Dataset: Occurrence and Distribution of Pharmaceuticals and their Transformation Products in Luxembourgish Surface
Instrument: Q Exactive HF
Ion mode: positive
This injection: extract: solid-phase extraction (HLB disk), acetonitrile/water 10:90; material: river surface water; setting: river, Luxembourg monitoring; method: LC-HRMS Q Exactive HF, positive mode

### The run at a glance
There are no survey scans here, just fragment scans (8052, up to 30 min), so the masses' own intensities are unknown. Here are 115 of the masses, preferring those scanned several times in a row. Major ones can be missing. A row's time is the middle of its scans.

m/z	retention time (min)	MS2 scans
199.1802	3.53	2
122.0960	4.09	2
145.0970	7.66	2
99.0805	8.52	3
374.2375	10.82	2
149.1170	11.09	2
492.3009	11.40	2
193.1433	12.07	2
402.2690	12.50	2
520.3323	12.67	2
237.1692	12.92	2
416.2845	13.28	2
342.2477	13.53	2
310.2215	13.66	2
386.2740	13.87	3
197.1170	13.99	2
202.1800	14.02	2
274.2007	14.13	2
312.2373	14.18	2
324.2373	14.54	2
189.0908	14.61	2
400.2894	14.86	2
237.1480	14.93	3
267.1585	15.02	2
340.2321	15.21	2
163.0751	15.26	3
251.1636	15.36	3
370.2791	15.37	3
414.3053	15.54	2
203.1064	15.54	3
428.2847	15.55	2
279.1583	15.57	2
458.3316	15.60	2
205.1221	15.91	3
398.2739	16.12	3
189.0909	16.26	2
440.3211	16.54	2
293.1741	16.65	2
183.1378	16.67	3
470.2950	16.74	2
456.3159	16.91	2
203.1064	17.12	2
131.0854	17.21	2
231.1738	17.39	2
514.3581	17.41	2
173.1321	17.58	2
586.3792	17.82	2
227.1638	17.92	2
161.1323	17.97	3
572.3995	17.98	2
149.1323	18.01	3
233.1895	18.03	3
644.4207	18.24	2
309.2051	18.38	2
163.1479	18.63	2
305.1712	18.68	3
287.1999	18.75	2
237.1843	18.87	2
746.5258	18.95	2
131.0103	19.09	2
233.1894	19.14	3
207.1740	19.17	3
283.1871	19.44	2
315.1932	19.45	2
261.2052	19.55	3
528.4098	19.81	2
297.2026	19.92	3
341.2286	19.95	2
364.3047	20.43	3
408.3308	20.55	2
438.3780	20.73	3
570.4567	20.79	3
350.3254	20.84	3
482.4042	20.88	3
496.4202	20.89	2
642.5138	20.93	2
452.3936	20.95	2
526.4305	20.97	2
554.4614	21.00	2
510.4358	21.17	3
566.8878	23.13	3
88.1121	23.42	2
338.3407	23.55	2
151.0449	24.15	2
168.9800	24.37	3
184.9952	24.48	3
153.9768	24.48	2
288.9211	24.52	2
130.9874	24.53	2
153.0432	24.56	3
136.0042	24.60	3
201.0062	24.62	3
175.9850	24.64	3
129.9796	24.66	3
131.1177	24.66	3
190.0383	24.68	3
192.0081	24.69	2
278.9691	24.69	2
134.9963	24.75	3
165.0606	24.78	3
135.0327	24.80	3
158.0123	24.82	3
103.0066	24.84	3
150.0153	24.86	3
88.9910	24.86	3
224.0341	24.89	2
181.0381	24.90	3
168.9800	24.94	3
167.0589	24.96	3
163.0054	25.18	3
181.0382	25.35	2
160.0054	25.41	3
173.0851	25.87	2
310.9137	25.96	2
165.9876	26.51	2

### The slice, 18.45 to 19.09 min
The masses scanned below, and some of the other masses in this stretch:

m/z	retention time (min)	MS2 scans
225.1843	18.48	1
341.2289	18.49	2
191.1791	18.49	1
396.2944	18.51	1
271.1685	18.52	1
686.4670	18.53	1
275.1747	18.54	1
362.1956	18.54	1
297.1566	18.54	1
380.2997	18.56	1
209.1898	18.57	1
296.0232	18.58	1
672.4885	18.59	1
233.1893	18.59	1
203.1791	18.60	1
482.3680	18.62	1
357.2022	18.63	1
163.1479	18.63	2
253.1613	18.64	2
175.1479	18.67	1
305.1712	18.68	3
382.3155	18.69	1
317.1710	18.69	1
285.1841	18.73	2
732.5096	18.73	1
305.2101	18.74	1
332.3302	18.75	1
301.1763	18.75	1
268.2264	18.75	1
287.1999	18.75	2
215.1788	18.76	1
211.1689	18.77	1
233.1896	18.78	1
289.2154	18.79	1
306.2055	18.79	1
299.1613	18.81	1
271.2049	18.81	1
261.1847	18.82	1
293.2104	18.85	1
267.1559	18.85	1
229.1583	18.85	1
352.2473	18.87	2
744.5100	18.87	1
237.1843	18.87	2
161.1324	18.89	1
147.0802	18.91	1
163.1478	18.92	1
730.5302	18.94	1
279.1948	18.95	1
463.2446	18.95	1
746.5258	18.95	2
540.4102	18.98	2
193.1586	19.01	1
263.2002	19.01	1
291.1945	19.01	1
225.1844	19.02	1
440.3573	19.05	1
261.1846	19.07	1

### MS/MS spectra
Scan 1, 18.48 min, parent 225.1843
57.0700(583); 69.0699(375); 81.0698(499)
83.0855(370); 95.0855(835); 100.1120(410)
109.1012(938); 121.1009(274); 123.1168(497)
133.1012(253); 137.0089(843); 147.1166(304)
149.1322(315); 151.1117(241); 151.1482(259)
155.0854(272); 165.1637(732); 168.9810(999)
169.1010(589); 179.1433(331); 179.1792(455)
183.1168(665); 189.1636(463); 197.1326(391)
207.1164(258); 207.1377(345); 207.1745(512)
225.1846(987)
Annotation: Mass differences fit H2O to 207.1745, 2 H2O to 189.1636, CH2O2 to 179.1792, C2H4O2 to 165.1637. Fragment formulas: 109.1012 C8H13+, 95.0855 C7H11+. The ion is C14H25O2+.

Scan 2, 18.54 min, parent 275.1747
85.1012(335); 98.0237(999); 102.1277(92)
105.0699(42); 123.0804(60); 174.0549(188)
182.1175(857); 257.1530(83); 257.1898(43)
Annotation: Peaks explained: 182.1175 C10H16NO2+, 174.0549 C10H8NO2+, 98.0237 C4H4NO2+, 85.1012 C6H13+. Ion C16H23N2O2+, likely [M+H]+ of C16H22N2O2; structure open.

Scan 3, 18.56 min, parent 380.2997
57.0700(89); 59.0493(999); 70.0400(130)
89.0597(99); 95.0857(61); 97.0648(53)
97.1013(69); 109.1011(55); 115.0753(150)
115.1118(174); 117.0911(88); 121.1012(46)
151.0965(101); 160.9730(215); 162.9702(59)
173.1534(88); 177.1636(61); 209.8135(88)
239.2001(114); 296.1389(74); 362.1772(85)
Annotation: Tentative composition C19H42NO6+. Another ion of the same compound would help confirm this.

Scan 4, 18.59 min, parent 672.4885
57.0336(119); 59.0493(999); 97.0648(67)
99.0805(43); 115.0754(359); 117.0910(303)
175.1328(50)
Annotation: Peaks explained: 117.0910 C6H13O2+, 115.0754 C6H11O2+, 59.0493 C3H7O+, 57.0336 C3H5O+. Ion C33H70NO12+, likely [M+NH4]+ of C33H66O12; structure open. Class: Organooxygen compounds.
Candidates for C33H66O12 [M+NH4]+, with the chance of each: CC(O)COC(C)COC(C)COC(C)COC(C)COC(C)COC(C)COC(C)COC(C)COC(C)COCC1CO1 (in silico): 8%; CC(CO)OCC(C)OCC(C)OCC(C)OCC(C)OCC(C)OCC(C)OCC(C)OCC(C)OCC(C)OCC1CO1 (in silico): 3%; something else: 89%

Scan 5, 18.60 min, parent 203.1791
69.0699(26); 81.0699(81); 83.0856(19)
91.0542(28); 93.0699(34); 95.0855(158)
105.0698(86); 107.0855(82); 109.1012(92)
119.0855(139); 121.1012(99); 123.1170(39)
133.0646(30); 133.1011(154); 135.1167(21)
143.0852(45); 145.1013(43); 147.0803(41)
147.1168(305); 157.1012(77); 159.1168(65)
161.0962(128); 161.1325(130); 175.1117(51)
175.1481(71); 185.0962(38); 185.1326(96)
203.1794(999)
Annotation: Assigned product ions: 147.1168 C11H15+, 133.1011 C10H13+, 95.0855 C7H11+. The ion is C15H23+.

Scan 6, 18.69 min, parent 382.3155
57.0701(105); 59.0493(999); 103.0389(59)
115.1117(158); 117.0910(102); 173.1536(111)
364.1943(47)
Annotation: Ion C19H44NO6+, likely [M+NH4]+ of C19H40O6; structure open.
Candidates for C19H40O6 [M+NH4]+, with the chance of each: 5,8,11,14-tetramethyl-4,7,10,13,16-pentaoxaicosan-2-ol, CCCCOCC(C)OCC(C)OCC(C)OCC(C)OCC(C)O: 21%; CCCCOC(C)COC(C)COC(C)COC(C)COC(C)CO: 10%; CC(C)COC(C)COC(C)COC(C)COC(C)COC(C)CO: 6%; something else: 63%

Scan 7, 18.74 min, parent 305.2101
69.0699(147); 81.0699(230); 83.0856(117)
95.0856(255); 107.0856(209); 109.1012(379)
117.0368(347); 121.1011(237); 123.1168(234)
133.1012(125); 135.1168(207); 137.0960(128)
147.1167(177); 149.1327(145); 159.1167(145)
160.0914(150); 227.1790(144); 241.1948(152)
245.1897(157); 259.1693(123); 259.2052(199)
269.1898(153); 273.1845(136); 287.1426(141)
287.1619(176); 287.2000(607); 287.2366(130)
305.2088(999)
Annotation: Mass differences fit H2O to 287.2000, 2 H2O to 269.1898, CH2O2 to 259.2052, C2H4O2 to 245.1897. Fragment formulas: 287.2000 C19H27O2+, 121.1011 C9H13+, 109.1012 C8H13+, 95.0856 C7H11+. Tentative composition C19H29O3+.

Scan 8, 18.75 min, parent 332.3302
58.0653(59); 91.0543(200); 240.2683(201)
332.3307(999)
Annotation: Benzyl-dimethyl-tetradecylammonium, CCCCCCCCCCCCCC[N+](C)(C)Cc1ccccc1 or a close isomer (C23H42N, [M]+). Class: Benzene and substituted derivatives.

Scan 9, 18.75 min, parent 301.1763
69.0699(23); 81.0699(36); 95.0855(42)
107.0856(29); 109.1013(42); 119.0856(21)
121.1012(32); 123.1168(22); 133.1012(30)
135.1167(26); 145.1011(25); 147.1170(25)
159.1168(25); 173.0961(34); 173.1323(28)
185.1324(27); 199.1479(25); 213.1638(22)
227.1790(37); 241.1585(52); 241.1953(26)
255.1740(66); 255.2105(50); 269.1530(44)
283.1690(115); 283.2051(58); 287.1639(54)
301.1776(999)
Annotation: Small ions: 133.1012 C10H13+, 121.1012 C9H13+, 109.1013 C8H13+, 95.0855 C7H11+, 81.0699 C6H9+.

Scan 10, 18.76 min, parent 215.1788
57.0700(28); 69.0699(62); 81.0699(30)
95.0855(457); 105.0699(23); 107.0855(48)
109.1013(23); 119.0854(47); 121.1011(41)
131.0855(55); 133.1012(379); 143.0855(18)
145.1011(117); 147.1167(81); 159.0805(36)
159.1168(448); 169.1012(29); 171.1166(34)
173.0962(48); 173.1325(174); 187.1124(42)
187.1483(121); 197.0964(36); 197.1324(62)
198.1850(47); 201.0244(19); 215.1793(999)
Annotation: Assigned product ions: 159.1168 C12H15+, 95.0855 C7H11+. The ion is C16H23+.

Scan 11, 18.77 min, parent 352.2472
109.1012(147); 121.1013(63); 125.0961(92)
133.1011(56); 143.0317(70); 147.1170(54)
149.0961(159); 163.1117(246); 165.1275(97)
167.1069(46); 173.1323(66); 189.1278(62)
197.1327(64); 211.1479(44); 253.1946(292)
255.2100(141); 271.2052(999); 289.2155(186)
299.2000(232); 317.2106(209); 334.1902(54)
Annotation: Peaks explained: 271.2052 C19H27O+, 253.1946 C19H25+, 163.1117 C11H15O+. The ion is C20H34NO4+.

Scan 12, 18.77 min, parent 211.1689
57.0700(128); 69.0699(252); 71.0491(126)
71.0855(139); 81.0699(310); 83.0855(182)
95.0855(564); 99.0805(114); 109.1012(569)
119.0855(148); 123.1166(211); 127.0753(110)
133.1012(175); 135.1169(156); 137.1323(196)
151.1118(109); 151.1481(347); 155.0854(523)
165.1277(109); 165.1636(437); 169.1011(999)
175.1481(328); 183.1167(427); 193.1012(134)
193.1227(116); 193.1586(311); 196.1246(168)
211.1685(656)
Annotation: Mass differences fit H2O to 193.1586, 2 H2O to 175.1481, CH2O2 to 165.1636, C2H4O2 to 151.1481. Assigned product ions: 165.1636 C12H21+, 109.1012 C8H13+, 95.0855 C7H11+. Tentative composition C13H23O2+.

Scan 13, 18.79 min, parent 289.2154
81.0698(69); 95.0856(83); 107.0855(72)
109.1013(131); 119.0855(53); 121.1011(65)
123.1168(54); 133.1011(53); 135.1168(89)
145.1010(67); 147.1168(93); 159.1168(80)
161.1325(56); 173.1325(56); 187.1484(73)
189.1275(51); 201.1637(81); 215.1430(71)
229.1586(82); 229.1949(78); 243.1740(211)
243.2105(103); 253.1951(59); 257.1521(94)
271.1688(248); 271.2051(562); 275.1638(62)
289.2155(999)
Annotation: Peaks explained: 271.2051 C19H27O+, 243.2105 C18H27+, 243.1740 C17H23O+, 147.1168 C11H15+, 135.1168 C10H15+, 109.1013 C8H13+. The ion is C19H29O2+.

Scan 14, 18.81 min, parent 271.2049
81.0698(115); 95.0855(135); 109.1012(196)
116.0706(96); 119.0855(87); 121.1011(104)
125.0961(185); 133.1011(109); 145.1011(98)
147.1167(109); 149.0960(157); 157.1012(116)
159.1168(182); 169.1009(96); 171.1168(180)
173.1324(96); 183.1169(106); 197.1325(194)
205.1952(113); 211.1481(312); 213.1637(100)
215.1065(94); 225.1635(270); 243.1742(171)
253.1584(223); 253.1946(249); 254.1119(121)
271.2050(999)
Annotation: Assigned ions: 253.1946 C19H25+, 225.1635 C17H21+, 211.1481 C16H19+, 197.1325 C15H17+, 125.0961 C8H13O+, 109.1012 C8H13+. The ion is C19H27O+.

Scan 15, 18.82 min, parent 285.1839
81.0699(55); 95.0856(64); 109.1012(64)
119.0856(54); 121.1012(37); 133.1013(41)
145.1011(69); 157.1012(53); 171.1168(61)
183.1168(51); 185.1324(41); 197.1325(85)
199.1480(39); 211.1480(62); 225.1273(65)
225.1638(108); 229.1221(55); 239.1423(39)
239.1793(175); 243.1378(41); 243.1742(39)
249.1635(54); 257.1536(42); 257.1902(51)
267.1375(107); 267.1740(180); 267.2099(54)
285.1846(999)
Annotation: Peaks explained: 267.1740 C19H23O+, 239.1793 C18H23+. The ion is C19H25O2+.

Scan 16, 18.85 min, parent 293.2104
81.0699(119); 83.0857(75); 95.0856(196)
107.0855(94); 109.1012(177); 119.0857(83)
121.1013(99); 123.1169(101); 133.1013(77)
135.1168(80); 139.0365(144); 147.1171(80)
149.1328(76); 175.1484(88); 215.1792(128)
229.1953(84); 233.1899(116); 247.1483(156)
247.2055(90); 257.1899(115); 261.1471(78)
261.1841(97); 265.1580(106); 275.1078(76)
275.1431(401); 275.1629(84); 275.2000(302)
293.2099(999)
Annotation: Mass differences fit H2O to 275.2000, CH4O to 261.1841, 2 H2O to 257.1899, C2H4O2 to 233.1899. Tentative composition C18H29O3+. A better scan would help confirm this.

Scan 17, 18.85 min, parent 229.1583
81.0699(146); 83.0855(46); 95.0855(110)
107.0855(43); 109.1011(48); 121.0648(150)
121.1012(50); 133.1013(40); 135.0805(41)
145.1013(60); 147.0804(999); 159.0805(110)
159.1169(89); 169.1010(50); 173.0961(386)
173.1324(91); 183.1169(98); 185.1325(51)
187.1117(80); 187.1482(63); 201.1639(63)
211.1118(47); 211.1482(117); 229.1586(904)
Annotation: Assigned ions: 173.0961 C12H13O+, 147.0804 C10H11O+. The ion is C16H21O+.

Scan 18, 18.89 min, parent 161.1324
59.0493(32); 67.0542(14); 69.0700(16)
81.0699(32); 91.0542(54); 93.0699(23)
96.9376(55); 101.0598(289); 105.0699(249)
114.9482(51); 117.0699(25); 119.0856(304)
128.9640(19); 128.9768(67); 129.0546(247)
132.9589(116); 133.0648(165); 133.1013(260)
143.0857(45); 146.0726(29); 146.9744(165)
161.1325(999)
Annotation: Mass differences fit C2H4 to 133.1013, C3H6 to 119.0856, C4H8 to 105.0699. Assigned ions: 133.1013 C10H13+, 119.0856 C9H11+. The ion is C12H17+.

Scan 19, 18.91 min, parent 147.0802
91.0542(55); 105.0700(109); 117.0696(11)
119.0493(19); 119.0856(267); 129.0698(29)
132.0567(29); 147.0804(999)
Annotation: Fragments: 119.0856 C9H11+, 105.0700 C8H9+. The ion is C10H11O+.

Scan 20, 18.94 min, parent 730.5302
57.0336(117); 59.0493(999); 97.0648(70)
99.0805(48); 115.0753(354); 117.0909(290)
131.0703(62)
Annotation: Fragment formulas: 117.0909 C6H13O2+, 115.0753 C6H11O2+, 59.0493 C3H7O+. Tentative composition C36H76NO13+.
Candidates for C36H72O13 [M+NH4]+, with the chance of each: CC(O)COC(C)COC(C)COC(C)COC(C)COC(C)COC(C)COC(C)COC(C)COC(C)COC(C)COCC1CO1 (in silico): 12%; something else: 88%

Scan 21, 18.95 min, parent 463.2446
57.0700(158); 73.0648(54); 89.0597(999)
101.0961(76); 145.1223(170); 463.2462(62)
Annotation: Fragments: 145.1223 C8H17O2+, 101.0961 C6H13O+, 89.0597 C4H9O2+, 73.0648 C4H9O+, 57.0700 C4H9+. The ion is C22H40O8P+.

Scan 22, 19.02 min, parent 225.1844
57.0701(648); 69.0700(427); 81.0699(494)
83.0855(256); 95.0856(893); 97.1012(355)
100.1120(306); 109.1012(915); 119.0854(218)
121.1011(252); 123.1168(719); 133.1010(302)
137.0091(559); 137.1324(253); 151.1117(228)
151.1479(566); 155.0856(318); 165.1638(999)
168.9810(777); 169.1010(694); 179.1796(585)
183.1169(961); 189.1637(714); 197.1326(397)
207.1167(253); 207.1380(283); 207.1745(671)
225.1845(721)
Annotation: Fragments: 165.1638 C12H21+, 109.1012 C8H13+. The ion is C14H25O2+.

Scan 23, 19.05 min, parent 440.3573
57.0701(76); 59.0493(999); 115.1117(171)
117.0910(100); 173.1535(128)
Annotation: Fragment formulas: 115.1117 C7H15O+, 59.0493 C3H7O+. Ion C22H50NO7+, likely [M+NH4]+ of C22H46O7; structure open. Class: Organooxygen compounds.
Candidates for C22H46O7 [M+NH4]+, with the chance of each: CCCCOCC(C)OCC(C)OCC(C)OCC(C)OCC(C)OCC(C)O: 44%; CCCCOC(C)COC(C)COC(C)COC(C)COC(C)COC(C)CO: 14%; CC(C)COC(C)COC(C)COC(C)COC(C)COC(C)COC(C)CO: 5%; something else: 37%

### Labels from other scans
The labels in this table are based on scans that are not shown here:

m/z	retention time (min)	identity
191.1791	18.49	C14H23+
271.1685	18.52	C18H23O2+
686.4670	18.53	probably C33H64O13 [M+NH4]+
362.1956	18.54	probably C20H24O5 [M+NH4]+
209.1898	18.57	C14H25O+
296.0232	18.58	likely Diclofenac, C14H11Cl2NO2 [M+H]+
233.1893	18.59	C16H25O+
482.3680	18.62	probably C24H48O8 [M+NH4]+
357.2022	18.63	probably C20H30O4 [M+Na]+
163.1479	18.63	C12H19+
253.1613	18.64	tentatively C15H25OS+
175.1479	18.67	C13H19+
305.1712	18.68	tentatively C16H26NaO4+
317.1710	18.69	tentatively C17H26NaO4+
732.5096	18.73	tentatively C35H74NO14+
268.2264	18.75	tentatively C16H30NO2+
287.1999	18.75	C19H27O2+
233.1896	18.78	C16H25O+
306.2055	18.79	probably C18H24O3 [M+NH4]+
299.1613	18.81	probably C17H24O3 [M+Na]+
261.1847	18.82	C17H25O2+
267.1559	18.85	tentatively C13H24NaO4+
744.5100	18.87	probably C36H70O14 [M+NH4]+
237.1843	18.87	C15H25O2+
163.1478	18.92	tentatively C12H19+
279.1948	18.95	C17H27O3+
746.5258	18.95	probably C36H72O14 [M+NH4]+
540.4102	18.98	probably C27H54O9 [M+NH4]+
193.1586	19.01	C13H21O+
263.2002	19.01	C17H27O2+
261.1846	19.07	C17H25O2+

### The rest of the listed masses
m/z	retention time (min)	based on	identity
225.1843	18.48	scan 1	C14H25O2+
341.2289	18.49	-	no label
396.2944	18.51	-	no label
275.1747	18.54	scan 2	probably C16H22N2O2 [M+H]+
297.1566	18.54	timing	probably [M+Na]+ of the molecule that gives 275.1747 (C16H22N2O2)
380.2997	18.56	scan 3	tentatively C19H42NO6+
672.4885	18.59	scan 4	probably C33H66O12 [M+NH4]+
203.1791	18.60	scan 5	C15H23+
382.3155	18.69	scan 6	probably C19H40O6 [M+NH4]+
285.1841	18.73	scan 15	C19H25O2+
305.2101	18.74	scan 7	tentatively C19H29O3+
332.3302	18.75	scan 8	Benzyl-dimethyl-tetradecylammonium or an isomer, C23H42N [M]+, usually a lab contaminant
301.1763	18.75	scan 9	no label
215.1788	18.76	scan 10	C16H23+
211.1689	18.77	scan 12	tentatively C13H23O2+
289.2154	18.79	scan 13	C19H29O2+
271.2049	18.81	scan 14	C19H27O+
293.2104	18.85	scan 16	tentatively C18H29O3+
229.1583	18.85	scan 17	C16H21O+
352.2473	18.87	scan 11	C20H34NO4+
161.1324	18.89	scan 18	probably C12H17+
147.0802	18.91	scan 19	C10H11O+
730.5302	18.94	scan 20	tentatively C36H76NO13+
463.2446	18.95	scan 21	C22H40O8P+
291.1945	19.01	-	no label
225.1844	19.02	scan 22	C14H25O2+
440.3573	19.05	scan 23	probably C22H46O7 [M+NH4]+, in a PEG-type series, so probably a contaminant

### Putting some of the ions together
- At 18.54 min, 2 masses probably come from one molecule, C16H22N2O2: 275.1747 [M+H]+ and 297.1566 [M+Na]+.